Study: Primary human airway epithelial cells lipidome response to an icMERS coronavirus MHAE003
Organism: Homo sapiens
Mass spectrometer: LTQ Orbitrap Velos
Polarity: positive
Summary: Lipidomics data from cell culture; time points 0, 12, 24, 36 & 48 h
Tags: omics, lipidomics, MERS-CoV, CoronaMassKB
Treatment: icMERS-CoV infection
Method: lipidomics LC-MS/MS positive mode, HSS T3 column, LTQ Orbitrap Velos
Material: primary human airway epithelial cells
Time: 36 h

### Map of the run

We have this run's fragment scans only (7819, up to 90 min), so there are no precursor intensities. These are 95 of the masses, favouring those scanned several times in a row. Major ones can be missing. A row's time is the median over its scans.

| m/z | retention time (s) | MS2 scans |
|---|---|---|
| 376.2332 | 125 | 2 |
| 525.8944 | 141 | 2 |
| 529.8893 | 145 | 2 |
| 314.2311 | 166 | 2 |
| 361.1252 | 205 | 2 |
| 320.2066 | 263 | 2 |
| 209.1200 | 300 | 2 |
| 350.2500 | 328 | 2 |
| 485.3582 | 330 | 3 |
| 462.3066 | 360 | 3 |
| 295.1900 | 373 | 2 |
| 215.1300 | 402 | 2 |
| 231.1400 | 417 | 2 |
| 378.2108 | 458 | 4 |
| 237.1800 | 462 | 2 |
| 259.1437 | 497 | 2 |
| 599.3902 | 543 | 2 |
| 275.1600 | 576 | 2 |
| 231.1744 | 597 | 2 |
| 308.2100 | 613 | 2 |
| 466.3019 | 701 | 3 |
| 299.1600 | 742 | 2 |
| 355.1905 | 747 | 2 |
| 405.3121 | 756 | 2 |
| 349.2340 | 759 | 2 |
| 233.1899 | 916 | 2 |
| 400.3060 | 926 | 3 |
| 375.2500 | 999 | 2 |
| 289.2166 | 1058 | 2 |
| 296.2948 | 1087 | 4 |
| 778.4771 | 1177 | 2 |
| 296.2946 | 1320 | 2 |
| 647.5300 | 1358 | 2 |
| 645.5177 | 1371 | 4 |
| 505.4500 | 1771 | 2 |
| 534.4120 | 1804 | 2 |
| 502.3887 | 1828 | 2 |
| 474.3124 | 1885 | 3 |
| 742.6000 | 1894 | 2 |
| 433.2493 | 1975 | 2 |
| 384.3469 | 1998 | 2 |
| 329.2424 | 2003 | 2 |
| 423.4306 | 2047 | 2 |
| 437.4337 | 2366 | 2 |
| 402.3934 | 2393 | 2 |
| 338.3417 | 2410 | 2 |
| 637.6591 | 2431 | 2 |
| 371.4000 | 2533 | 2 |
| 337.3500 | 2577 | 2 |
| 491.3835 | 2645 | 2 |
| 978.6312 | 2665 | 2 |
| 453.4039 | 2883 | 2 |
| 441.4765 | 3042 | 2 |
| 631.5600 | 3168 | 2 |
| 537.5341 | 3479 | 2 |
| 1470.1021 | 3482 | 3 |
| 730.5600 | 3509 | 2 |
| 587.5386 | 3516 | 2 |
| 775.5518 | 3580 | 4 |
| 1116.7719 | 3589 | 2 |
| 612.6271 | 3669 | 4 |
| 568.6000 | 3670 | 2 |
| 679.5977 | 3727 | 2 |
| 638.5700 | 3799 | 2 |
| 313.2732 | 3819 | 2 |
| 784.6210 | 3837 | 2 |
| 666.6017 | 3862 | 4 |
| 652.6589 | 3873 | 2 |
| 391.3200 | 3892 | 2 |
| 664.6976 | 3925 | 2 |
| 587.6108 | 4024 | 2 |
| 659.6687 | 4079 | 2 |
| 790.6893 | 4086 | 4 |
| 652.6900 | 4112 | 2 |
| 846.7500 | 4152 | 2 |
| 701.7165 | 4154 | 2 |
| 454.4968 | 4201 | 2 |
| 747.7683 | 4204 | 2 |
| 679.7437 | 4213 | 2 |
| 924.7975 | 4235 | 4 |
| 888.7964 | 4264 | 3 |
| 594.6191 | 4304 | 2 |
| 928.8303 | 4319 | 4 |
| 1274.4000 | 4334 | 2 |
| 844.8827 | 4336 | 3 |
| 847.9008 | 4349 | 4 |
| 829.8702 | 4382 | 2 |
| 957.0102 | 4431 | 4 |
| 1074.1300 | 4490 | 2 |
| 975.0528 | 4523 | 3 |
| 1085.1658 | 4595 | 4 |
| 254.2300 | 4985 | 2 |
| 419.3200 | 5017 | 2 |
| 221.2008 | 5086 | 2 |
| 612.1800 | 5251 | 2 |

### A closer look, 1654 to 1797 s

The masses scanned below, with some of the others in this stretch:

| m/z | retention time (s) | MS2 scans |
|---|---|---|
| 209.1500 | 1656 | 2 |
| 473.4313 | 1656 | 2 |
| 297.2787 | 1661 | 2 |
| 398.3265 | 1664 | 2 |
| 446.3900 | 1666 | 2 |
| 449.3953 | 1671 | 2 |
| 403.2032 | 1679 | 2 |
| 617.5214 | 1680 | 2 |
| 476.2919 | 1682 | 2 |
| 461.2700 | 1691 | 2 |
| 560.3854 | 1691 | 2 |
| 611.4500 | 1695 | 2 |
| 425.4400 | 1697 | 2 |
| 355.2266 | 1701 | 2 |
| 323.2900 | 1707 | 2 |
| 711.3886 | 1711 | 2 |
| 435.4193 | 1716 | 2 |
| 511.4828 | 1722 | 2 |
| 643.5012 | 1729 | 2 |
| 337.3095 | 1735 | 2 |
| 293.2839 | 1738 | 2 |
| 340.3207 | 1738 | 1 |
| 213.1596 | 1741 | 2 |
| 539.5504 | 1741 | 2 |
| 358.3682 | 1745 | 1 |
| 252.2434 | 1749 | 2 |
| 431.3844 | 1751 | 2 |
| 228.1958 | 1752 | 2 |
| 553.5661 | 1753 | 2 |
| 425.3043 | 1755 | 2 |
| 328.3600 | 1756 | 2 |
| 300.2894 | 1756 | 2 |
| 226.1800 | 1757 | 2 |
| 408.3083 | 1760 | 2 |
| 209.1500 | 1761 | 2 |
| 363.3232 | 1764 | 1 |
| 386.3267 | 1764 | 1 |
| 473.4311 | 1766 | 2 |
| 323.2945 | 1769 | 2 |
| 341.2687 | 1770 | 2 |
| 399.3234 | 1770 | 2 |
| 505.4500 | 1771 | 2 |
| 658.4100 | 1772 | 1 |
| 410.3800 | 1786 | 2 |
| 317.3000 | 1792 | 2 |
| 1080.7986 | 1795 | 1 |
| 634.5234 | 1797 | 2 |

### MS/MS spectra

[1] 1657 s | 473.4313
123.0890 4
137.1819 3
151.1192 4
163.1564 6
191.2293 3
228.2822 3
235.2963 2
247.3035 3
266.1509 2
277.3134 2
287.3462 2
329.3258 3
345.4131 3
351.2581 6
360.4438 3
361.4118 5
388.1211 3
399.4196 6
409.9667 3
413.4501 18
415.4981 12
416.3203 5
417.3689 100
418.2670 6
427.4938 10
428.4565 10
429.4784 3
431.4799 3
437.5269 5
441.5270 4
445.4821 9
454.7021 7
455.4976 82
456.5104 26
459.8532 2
Losses from the precursor: C4H8 to 417.3689. By mass alone: 163.1564 C6H19N4O+. Formula: undetermined. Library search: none.

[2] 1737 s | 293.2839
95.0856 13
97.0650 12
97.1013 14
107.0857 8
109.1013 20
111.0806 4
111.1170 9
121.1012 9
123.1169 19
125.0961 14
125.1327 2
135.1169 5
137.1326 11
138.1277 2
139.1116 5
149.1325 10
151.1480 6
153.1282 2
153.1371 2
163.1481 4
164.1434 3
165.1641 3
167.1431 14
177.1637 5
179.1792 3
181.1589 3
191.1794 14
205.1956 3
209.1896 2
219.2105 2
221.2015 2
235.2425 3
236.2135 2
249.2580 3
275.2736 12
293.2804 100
Losses from the precursor: H2O to 275.2736. By mass alone: 165.1641 C12H21+, 163.1481 C12H19+, 153.1282 C10H17O+, 151.1480 C11H19+, 149.1325 C11H17+, 137.1326 C10H17+, 135.1169 C10H15+, 125.1327 C9H17+, 123.1169 C9H15+, 121.1012 C9H13+, 111.1170 C8H15+, 109.1013 C8H13+, 107.0857 C8H11+, 97.1013 C7H13+, 95.0856 C7H11+. Formula: undetermined. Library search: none.

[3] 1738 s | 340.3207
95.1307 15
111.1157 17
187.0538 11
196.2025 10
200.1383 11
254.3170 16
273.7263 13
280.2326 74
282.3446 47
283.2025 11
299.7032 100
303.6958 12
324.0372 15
Best ion formula, uncertain: C21H42NO2+. Much of the strong signal is not assigned to this ion.

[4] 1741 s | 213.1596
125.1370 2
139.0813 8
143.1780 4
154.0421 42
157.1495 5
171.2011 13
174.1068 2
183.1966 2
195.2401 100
The ion is C11H21N2O2+. A better scan would help confirm this. Much of the strong signal is not assigned to this ion.

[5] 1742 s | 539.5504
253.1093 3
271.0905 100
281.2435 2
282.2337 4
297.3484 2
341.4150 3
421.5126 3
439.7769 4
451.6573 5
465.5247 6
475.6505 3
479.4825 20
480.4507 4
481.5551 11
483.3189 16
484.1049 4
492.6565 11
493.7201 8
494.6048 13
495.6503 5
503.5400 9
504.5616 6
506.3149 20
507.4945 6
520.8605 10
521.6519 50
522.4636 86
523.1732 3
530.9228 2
Best ion formula, uncertain: C34H71N2O2+. A better scan would help confirm this. Much of the strong signal is not assigned to this ion.

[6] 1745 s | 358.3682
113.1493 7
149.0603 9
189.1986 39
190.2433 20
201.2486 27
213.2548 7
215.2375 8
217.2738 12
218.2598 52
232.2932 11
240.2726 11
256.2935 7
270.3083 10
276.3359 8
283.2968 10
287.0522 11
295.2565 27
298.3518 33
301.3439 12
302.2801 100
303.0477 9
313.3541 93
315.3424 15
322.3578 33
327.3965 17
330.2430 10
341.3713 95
Best ion formula, uncertain: C22H48NO2+. Much of the strong signal is not assigned to this ion.

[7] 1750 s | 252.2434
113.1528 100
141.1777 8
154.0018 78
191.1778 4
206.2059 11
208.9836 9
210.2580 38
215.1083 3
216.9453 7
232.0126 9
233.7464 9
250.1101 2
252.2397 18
The ion is C15H30N3+. A better scan would help confirm this. Much of the strong signal is not assigned to this ion.

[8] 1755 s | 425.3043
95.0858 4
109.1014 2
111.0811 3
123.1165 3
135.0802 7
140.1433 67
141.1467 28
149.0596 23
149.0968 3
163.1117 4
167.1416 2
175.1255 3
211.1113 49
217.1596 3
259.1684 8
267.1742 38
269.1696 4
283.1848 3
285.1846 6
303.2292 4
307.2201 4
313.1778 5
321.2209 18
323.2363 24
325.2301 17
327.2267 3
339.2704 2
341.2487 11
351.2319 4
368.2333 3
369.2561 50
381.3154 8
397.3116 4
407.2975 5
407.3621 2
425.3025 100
Best ion formula, uncertain: C28H41O3+. A better scan would help confirm this. Confidence 0.78.
Peak assignments: 425.3025 C28H41O3+ precursor; 407.2975 C28H39O2+; 397.3116 C27H41O2+; 381.3154 C27H41O+; 351.2319 C24H31O2+; 341.2487 C23H33O2+; 323.2363 C23H31O+; 321.2209 C23H29O+; 313.1778 C20H25O3+; 285.1846 C19H25O2+; 267.1742 C19H23O+; 259.1684 C17H23O2+; 217.1596 C15H21O+; 211.1113 C15H15O+; 163.1117 C11H15O+; 149.0596 C9H9O2+; 135.0802 C9H11O+; 123.1165 C9H15+; 111.0811 C7H11O+; 95.0858 C7H11+

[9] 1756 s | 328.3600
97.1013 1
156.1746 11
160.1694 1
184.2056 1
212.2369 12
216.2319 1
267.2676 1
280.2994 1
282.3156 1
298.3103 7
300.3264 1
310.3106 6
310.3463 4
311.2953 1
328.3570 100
Best ion formula, uncertain: C21H46NO+. Confidence 0.77.
Peak assignments: 328.3570 C21H46NO+ precursor; 310.3463 C21H44N+; 300.3264 C19H42NO+; 298.3103 C19H40NO+; 282.3156 C19H40N+; 280.2994 C19H38N+; 216.2319 C13H30NO+; 212.2369 C14H30N+; 184.2056 C12H26N+; 160.1694 C9H22NO+; 156.1746 C10H22N+; 97.1013 C7H13+

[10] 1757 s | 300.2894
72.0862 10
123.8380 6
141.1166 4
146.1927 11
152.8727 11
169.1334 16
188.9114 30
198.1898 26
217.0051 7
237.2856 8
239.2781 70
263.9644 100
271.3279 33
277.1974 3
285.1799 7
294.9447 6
Best ion formula, uncertain: C18H38NO2+. Much of the strong signal is not assigned to this ion.

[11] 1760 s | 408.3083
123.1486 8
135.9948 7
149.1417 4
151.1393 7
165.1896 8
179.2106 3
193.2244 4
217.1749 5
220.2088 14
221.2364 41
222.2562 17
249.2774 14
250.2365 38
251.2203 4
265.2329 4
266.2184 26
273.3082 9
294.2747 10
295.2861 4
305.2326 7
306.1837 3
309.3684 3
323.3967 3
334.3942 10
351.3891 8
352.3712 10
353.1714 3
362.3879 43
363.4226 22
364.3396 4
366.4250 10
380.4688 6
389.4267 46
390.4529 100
Best ion formula, uncertain: C24H42NO4+. A better scan would help confirm this. Much of the strong signal is not assigned to this ion.

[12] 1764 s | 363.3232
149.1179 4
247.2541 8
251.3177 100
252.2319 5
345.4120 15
The ion is C22H44NaO2+. This ion alone may not settle the call. Much of the strong signal is not assigned to this ion.

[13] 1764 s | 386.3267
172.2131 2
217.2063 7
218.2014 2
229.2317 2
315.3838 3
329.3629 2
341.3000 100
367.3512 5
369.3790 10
Best ion formula, uncertain: C22H44NO4+. A better scan would help confirm this. Much of the strong signal is not assigned to this ion.

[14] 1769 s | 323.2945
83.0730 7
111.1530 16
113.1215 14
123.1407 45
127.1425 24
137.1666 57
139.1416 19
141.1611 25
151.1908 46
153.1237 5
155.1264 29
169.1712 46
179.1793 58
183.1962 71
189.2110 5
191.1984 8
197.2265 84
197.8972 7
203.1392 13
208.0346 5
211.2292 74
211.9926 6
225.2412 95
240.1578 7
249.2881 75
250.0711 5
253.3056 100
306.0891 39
The ion is C21H39O2+. A better scan would help confirm this. Much of the strong signal is not assigned to this ion.

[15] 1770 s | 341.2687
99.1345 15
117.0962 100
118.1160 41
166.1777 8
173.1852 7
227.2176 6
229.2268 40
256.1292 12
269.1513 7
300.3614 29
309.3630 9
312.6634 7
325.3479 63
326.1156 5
Best ion formula, uncertain: C20H37O4+. This ion alone may not settle the call. Much of the strong signal is not assigned to this ion.

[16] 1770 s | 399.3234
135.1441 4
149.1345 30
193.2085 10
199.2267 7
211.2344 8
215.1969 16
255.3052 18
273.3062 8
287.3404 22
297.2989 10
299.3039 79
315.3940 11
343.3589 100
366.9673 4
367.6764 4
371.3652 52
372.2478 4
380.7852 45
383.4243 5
Best ion formula, uncertain: C27H43O2+. A better scan would help confirm this. Much of the strong signal is not assigned to this ion.

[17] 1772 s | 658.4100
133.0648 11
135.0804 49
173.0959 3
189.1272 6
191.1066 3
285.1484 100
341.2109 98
Ion C41H56NO6+, likely [M+NH4]+ of C41H52O6; structure open. Confidence 0.87. Likely class: Benzene and substituted derivatives.
Peak assignments: 341.2109 C22H29O3+; 285.1484 C18H21O3+; 189.1272 C13H17O+; 135.0804 C9H11O+; 133.0648 C9H9O+
Ranked candidates for C41H52O6 [M+NH4]+: 0.22 CC(C)(C)c1ccc(OCC(O)COc2ccc(C(C)(C)c3ccc(OCC(O)COc4ccc(C(C)(C)C)cc4)cc3)cc2)cc1 (in silico); 0.78 not listed

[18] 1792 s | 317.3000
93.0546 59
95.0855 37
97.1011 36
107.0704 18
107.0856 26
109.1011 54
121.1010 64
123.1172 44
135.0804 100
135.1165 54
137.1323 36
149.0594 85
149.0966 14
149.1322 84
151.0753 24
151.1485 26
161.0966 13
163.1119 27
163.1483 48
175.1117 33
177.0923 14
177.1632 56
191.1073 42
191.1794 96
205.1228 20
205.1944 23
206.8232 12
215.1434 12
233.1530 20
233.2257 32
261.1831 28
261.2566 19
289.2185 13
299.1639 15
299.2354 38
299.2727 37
By mass alone: 109.1011 C8H13+, 107.0856 C8H11+, 107.0704 C4H11O3+, 97.1011 C7H13+, 95.0855 C7H11+, 93.0546 C3H9O3+. Formula: undetermined. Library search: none.

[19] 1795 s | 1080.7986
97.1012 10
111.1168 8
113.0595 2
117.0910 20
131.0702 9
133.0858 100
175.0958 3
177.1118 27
Ion C54H114NO19+, likely [M+NH4]+ of C54H110O19; structure open. Confidence 0.89.
Peak assignments: 177.1118 C8H17O4+; 133.0858 C6H13O3+; 131.0702 C6H11O3+; 117.0910 C6H13O2+; 111.1168 C8H15+; 97.1012 C7H13+
Ranked candidates for C54H110O19 [M+NH4]+: 0.50 CCCCCCCCCCCCCCCCCCOCCOCCOCCOCCOCCOCCOCCOCCOCCOCCOCCOCCOCCOCCOCCOCCOCCOCCO; 0.50 not listed

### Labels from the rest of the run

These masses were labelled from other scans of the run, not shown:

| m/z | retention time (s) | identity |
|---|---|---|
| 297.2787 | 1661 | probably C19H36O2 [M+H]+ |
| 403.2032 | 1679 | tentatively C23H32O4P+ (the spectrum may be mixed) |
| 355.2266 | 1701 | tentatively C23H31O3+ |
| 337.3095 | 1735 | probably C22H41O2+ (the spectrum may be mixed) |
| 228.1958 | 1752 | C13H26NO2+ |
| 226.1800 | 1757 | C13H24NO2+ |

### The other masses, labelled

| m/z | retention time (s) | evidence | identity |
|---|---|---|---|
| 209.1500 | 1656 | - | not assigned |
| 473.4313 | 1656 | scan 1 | not assigned |
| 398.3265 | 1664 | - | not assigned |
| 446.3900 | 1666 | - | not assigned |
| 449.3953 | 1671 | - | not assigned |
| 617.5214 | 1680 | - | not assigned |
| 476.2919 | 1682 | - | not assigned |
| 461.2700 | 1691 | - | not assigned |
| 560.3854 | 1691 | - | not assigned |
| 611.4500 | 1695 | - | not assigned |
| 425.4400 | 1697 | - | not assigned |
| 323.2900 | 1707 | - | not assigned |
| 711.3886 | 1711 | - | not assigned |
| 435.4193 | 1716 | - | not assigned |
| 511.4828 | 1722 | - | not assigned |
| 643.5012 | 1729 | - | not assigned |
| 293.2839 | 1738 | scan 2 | not assigned |
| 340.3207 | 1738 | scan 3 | tentatively C21H42NO2+ (the spectrum may be mixed) |
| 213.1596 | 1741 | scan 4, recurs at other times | probably C11H21N2O2+ (the spectrum may be mixed) (perhaps background, or a peak's tail) |
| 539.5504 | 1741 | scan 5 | tentatively C34H71N2O2+ (the spectrum may be mixed) |
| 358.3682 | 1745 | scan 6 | tentatively C22H48NO2+ (the spectrum may be mixed) |
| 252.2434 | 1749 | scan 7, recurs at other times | probably C15H30N3+ (the spectrum may be mixed) (perhaps background, or a peak's tail) |
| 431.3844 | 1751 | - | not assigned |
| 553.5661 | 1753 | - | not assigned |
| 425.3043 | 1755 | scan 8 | tentatively C28H41O3+ |
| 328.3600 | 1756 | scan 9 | tentatively C21H46NO+ |
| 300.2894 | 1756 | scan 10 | tentatively C18H38NO2+ (the spectrum may be mixed) |
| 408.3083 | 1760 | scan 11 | tentatively C24H42NO4+ (the spectrum may be mixed) |
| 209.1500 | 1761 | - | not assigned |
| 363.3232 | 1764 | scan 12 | probably C22H44NaO2+ (the spectrum may be mixed) |
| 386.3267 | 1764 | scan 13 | tentatively C22H44NO4+ (the spectrum may be mixed) |
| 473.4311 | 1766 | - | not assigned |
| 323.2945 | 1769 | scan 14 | probably C21H39O2+ (the spectrum may be mixed) |
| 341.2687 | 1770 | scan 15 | tentatively C20H37O4+ (the spectrum may be mixed) |
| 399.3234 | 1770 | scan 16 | tentatively C27H43O2+ (the spectrum may be mixed) |
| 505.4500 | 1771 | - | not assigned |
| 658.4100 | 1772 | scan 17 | probably C41H52O6 [M+NH4]+ |
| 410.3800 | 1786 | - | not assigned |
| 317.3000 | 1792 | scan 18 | not assigned |
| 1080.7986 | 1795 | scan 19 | probably C54H110O19 [M+NH4]+ |
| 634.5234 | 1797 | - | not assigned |